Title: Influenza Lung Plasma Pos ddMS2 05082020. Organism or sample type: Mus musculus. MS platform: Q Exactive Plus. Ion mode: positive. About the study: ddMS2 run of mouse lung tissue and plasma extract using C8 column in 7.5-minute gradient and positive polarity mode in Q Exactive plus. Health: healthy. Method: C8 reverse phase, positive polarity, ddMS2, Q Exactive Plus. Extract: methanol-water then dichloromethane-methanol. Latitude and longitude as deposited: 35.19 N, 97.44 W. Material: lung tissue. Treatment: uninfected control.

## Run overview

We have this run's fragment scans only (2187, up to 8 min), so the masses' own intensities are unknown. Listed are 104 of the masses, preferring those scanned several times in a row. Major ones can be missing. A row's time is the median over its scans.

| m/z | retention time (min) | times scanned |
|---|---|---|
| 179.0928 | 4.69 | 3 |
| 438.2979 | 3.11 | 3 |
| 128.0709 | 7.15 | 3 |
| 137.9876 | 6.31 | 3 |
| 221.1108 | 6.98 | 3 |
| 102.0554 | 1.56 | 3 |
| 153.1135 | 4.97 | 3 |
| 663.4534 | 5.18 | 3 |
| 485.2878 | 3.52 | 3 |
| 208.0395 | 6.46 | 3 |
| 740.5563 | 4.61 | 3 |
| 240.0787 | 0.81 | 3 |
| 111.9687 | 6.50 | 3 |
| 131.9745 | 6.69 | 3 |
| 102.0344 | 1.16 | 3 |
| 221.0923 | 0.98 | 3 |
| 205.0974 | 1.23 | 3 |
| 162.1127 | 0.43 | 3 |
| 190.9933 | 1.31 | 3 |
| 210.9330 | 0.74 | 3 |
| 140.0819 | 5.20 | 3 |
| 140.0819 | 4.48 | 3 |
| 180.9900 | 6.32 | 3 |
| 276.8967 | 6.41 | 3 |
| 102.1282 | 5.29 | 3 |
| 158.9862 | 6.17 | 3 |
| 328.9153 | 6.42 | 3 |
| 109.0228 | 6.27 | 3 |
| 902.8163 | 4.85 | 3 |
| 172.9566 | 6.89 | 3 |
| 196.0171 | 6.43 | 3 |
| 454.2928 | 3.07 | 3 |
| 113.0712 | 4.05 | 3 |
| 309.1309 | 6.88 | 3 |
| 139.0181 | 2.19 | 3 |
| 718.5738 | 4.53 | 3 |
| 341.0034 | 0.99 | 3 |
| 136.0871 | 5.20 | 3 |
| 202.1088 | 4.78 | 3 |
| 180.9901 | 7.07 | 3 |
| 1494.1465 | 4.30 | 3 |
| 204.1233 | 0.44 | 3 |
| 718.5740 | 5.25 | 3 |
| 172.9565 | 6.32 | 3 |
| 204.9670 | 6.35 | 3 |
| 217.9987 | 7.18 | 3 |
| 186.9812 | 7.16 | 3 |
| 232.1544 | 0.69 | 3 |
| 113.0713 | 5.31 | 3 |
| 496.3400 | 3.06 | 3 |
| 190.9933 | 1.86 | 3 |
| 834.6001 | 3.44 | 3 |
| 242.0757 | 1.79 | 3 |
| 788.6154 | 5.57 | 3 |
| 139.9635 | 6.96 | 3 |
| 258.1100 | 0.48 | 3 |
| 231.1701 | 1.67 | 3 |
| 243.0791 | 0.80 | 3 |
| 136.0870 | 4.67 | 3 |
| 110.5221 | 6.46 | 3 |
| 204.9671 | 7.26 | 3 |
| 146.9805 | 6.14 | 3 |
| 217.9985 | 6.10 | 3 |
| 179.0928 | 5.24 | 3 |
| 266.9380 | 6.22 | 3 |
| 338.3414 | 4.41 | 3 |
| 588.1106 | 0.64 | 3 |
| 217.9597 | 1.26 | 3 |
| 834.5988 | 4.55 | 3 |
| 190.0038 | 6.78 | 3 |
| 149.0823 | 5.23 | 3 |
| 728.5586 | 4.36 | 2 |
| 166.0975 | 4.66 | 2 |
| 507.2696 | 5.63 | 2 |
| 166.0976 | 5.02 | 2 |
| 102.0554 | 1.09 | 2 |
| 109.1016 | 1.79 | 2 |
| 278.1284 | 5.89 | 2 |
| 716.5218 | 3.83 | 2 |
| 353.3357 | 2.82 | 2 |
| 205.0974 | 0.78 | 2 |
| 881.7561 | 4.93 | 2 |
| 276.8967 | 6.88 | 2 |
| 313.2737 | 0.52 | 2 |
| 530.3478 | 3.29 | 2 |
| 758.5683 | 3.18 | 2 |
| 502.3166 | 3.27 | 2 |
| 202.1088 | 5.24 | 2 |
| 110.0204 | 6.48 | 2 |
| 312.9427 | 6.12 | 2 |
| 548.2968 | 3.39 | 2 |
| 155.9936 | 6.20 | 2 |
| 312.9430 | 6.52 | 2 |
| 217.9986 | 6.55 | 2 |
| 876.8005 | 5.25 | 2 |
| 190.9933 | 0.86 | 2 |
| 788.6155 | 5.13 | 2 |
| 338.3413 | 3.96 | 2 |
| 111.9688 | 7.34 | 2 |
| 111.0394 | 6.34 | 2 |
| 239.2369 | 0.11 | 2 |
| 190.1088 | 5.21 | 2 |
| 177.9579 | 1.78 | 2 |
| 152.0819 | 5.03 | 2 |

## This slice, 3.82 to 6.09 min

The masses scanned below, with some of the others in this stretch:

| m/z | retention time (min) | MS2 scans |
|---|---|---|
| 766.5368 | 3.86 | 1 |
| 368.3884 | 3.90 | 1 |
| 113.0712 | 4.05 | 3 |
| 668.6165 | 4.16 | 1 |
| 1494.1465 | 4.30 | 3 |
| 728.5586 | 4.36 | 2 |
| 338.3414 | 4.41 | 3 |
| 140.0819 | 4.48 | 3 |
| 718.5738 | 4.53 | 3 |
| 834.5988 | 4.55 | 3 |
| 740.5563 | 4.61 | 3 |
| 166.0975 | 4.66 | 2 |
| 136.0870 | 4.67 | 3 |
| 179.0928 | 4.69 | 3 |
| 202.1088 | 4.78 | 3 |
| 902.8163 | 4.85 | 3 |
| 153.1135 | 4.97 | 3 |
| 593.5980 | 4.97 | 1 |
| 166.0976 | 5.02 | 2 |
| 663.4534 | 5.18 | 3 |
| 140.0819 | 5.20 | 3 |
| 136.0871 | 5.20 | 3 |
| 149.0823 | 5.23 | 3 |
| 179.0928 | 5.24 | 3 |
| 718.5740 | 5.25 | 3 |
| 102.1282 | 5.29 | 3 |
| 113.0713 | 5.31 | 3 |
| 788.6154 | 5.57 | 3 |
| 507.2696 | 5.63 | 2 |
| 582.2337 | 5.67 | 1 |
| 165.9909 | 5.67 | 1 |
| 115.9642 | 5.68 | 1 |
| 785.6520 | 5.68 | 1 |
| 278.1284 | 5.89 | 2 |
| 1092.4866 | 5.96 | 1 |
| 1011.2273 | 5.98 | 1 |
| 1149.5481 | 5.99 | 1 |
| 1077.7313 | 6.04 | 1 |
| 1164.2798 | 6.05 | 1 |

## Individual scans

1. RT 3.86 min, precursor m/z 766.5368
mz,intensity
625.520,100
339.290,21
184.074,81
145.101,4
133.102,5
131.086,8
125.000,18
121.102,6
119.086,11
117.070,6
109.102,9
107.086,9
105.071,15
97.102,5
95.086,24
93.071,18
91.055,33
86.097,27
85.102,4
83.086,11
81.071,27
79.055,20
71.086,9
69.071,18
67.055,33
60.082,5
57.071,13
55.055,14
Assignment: The ion is C41H78NNaO8P+. This ion alone may not settle the call. Estimated probability 0.95.
Peaks: 55.055: C4H7+ | 57.071: C4H9+ | 60.082: C3H10N+ | 67.055: C5H7+ | 69.071: C5H9+ | 71.086: C5H11+ | 79.055: C6H7+ | 81.071: C6H9+ | 83.086: C6H11+ | 85.102: C6H13+ | 86.097: C5H12N+ | 91.055: C7H7+ | 93.071: C7H9+ | 95.086: C7H11+ | 97.102: C7H13+ | 105.071: C8H9+ | 107.086: C8H11+ | 109.102: C8H13+ | 117.070: C9H9+ | 119.086: C9H11+ | 121.102: C9H13+ | 131.086: C10H11+ | 133.102: C10H13+ | 145.101: C11H13+ | 339.290: C19H40NaO3+ | 625.520: C39H70NaO4+ (loss of C2H8NO4P)

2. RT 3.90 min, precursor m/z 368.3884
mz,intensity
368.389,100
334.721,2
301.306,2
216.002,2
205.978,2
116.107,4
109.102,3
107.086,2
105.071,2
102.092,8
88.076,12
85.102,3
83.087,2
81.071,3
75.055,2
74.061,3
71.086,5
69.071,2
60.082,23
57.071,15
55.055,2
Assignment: [M+H]+ of C24H49NO; a weak lead is tetracosanamide, CCCCCCCCCCCCCCCCCCCCCCCC(N)=O or something close to it. Estimated probability 0.51. Class: Fatty Acyls.
Peaks: 55.055: C4H7+ | 57.071: C4H9+ | 60.082: C3H10N+ | 69.071: C5H9+ | 71.086: C5H11+ | 74.061: C3H8NO+ | 81.071: C6H9+ | 83.087: C6H11+ | 85.102: C6H13+ | 88.076: C4H10NO+ | 102.092: C5H12NO+ | 107.086: C8H11+ | 109.102: C8H13+ | 116.107: C6H14NO+ | 368.389: C24H50NO+ precursor
Possible structures for C24H49NO [M+H]+ (probability): tetracosanamide, CCCCCCCCCCCCCCCCCCCCCCCC(N)=O (0.38) | something else (0.62)

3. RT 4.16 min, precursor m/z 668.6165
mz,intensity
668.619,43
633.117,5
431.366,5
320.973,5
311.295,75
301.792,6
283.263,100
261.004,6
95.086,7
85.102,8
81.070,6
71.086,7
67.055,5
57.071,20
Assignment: Low-mass fragments fit 95.086 C7H11+, 85.102 C6H13+, 81.070 C6H9+, 71.086 C5H11+, 67.055 C5H7+, 57.071 C4H9+. Formula: undetermined. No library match.

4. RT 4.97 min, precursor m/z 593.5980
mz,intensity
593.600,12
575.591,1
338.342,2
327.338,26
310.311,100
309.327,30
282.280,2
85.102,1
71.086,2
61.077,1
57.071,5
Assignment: Likely CCCCCCCCCCCCCCCCCC(=O)NCCNC(=O)CCCCCCCCCCCCCCCCC or a close isomer (C38H76N2O2, [M+H]+). Estimated probability 0.75.
Peaks: 57.071: C4H9+ | 310.311: C20H40NO+ | 327.338: C20H43N2O+ | 593.600: C38H77N2O2+ precursor

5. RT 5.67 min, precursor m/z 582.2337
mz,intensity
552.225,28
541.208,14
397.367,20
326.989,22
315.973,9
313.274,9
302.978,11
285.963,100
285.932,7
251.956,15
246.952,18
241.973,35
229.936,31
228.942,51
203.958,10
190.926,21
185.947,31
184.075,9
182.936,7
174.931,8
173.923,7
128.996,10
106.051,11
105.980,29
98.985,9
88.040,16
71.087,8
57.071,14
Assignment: Mass differences fit CH2O to 552.225. Low-mass fragments fit 106.051 C3H8NO3+, 88.040 C3H6NO2+, 71.087 C5H11+, 57.071 C4H9+. Formula: undetermined. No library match.

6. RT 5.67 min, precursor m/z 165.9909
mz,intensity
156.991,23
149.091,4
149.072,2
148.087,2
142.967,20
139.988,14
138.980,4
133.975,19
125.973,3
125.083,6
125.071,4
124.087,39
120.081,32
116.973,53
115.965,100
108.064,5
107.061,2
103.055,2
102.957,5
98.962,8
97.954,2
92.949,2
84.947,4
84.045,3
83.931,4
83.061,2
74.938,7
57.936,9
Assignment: Likely inorganic or metal-containing ion. Estimated probability 0.80.

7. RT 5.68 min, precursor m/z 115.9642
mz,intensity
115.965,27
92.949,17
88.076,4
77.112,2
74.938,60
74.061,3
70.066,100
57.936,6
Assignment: Likely nickel adduct ion: NiC2H4NO+. A better scan would help confirm this. Estimated probability 0.81.

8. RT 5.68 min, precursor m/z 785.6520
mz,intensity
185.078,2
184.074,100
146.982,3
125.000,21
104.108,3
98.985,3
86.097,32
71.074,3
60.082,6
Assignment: [M+H]+ of SM 40:2;O2, C45H89N2O6P. Estimated probability 1.00.
Peaks: 60.082: C3H10N+ | 86.097: C5H12N+ | 125.000: C2H6O4P+ | 184.074: C5H15NO4P+

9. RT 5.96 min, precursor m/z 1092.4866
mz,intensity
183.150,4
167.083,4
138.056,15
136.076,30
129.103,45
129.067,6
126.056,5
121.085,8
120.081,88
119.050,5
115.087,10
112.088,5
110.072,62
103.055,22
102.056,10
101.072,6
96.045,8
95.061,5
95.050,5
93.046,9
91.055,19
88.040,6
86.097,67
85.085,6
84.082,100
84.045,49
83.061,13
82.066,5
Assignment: Low-mass fragments fit 138.056 C7H8NO2+, 136.076 C8H10NO+, 129.067 C5H9N2O2+, 120.081 C8H10N+, 115.087 C5H11N2O+, 112.088 C5H10N3+, 110.072 C5H8N3+, 103.055 C8H7+, 102.056 C4H8NO2+, 101.072 C4H9N2O+, 96.045 C5H6NO+, 93.046 C5H5N2+, 91.055 C7H7+, 88.040 C3H6NO2+, 86.097 C5H12N+, 84.082 C5H10N+, 84.045 C4H6NO+, 83.061 C4H7N2+, 82.066 C5H8N+. Often a marker: 136.076 (tyrosine immonium), 120.081 (phenylalanine immonium), 110.072 (histidine immonium); isomers are possible. Formula: undetermined. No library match.

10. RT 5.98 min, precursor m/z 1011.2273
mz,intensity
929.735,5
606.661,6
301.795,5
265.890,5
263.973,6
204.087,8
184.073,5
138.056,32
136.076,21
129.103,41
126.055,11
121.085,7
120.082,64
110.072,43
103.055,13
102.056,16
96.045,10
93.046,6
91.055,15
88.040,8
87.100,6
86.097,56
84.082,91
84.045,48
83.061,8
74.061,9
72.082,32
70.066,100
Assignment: Low-mass fragments fit 138.056 C7H8NO2+, 129.103 C6H13N2O+, 120.082 C8H10N+, 110.072 C5H8N3+, 103.055 C8H7+, 102.056 C4H8NO2+, 96.045 C5H6NO+, 93.046 C5H5N2+, 91.055 C7H7+, 88.040 C3H6NO2+, 86.097 C5H12N+, 84.082 C5H10N+, 84.045 C4H6NO+, 83.061 C4H7N2+, 74.061 C3H8NO+, 72.082 C4H10N+, 70.066 C4H8N+. Often a marker: 120.082 (phenylalanine immonium), 110.072 (histidine immonium), 84.082 (lysine or pipecolate immonium); isomers are possible. Formula: undetermined. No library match.

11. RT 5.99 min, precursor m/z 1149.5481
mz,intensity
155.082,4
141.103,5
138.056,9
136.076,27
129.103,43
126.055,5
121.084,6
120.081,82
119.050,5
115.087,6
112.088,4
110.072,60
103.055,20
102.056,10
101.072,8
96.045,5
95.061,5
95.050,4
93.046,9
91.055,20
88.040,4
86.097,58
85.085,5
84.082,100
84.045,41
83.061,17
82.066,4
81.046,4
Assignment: Low-mass fragments fit 138.056 C7H8NO2+, 136.076 C8H10NO+, 120.081 C8H10N+, 115.087 C5H11N2O+, 110.072 C5H8N3+, 103.055 C8H7+, 102.056 C4H8NO2+, 101.072 C4H9N2O+, 95.061 C5H7N2+, 93.046 C5H5N2+, 91.055 C7H7+, 86.097 C5H12N+, 84.082 C5H10N+, 84.045 C4H6NO+, 83.061 C4H7N2+. Often a marker: 136.076 (tyrosine immonium), 120.081 (phenylalanine immonium), 110.072 (histidine immonium); isomers are possible. Formula: undetermined. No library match.

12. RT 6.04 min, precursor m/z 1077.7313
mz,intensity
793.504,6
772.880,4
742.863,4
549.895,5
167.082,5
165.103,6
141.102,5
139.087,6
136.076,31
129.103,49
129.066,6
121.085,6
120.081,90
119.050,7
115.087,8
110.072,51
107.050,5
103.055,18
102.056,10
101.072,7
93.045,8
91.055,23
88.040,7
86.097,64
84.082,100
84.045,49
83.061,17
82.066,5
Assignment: Low-mass fragments fit 165.103 C9H13N2O+, 136.076 C8H10NO+, 129.103 C6H13N2O+, 129.066 C5H9N2O2+, 120.081 C8H10N+, 115.087 C5H11N2O+, 110.072 C5H8N3+, 103.055 C8H7+, 102.056 C4H8NO2+, 101.072 C4H9N2O+, 93.045 C5H5N2+, 91.055 C7H7+, 88.040 C3H6NO2+, 86.097 C5H12N+, 84.082 C5H10N+, 84.045 C4H6NO+, 83.061 C4H7N2+, 82.066 C5H8N+. Often a marker: 136.076 (tyrosine immonium), 120.081 (phenylalanine immonium), 110.072 (histidine immonium); isomers are possible. Formula: undetermined. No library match.

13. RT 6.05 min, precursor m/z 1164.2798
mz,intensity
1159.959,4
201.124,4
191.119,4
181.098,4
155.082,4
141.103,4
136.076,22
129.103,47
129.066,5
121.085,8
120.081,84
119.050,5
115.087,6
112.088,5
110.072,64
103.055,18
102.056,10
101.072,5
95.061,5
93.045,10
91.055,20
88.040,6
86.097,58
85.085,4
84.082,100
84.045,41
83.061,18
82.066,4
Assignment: Low-mass fragments fit 136.076 C8H10NO+, 129.103 C6H13N2O+, 120.081 C8H10N+, 115.087 C5H11N2O+, 110.072 C5H8N3+, 103.055 C8H7+, 102.056 C4H8NO2+, 101.072 C4H9N2O+, 95.061 C5H7N2+, 93.045 C5H5N2+, 91.055 C7H7+, 88.040 C3H6NO2+, 86.097 C5H12N+, 84.082 C5H10N+, 84.045 C4H6NO+, 83.061 C4H7N2+. Often a marker: 136.076 (tyrosine immonium), 120.081 (phenylalanine immonium), 110.072 (histidine immonium); isomers are possible. Formula: undetermined. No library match.

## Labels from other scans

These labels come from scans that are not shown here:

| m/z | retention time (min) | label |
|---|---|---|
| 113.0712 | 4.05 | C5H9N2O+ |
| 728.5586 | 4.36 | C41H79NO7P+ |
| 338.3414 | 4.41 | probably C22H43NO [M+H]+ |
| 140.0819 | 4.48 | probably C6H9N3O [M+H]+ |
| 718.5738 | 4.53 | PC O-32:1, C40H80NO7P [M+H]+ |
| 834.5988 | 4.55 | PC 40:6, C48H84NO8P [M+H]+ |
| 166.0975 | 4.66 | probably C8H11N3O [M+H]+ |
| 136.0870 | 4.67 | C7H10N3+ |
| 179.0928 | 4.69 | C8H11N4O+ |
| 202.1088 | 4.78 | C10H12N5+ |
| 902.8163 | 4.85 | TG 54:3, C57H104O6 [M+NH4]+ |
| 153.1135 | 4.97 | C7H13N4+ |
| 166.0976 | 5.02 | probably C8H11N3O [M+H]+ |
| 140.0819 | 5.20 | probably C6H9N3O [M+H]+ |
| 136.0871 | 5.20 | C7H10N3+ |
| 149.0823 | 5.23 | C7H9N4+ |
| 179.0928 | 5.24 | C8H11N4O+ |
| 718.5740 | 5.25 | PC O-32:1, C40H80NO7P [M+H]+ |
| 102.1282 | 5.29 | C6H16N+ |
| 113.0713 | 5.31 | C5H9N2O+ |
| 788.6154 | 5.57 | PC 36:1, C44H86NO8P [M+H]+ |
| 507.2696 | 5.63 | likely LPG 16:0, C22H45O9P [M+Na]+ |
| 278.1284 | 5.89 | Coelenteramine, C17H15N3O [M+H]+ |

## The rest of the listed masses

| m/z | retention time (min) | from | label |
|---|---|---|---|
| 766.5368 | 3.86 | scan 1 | probably C41H78NNaO8P+ |
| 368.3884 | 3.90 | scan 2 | tentatively tetracosanamide or an isomer, C24H49NO [M+H]+, usually a lab contaminant |
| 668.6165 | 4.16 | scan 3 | unknown |
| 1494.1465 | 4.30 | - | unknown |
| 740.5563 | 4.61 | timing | probably [M+Na]+ of the molecule that gives 718.5738 (PC O-32:1) |
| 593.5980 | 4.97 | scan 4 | likely CCCCCCCCCCCCCCCCCC(=O)NCCNC(=O)CCCCCCCCCCCCCCCCC or an isomer, C38H76N2O2 [M+H]+, usually a lab contaminant |
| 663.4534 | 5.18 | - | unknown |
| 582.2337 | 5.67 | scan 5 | unknown |
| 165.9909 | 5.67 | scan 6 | probably an inorganic or metal-containing ion |
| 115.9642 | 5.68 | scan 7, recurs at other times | probably a nickel adduct ion (perhaps background, or a peak's tail) |
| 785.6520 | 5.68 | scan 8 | SM 40:2;O2, C45H89N2O6P [M+H]+ |
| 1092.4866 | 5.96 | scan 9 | unknown |
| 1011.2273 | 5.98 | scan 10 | unknown |
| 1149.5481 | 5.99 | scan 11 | unknown |
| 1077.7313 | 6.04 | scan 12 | unknown |
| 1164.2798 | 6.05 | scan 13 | unknown |

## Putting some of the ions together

- At 4.53 min, 2 masses probably come from one molecule, PC O-32:1 (C40H80NO7P): 718.5738 [M+H]+ and 740.5563 [M+Na]+.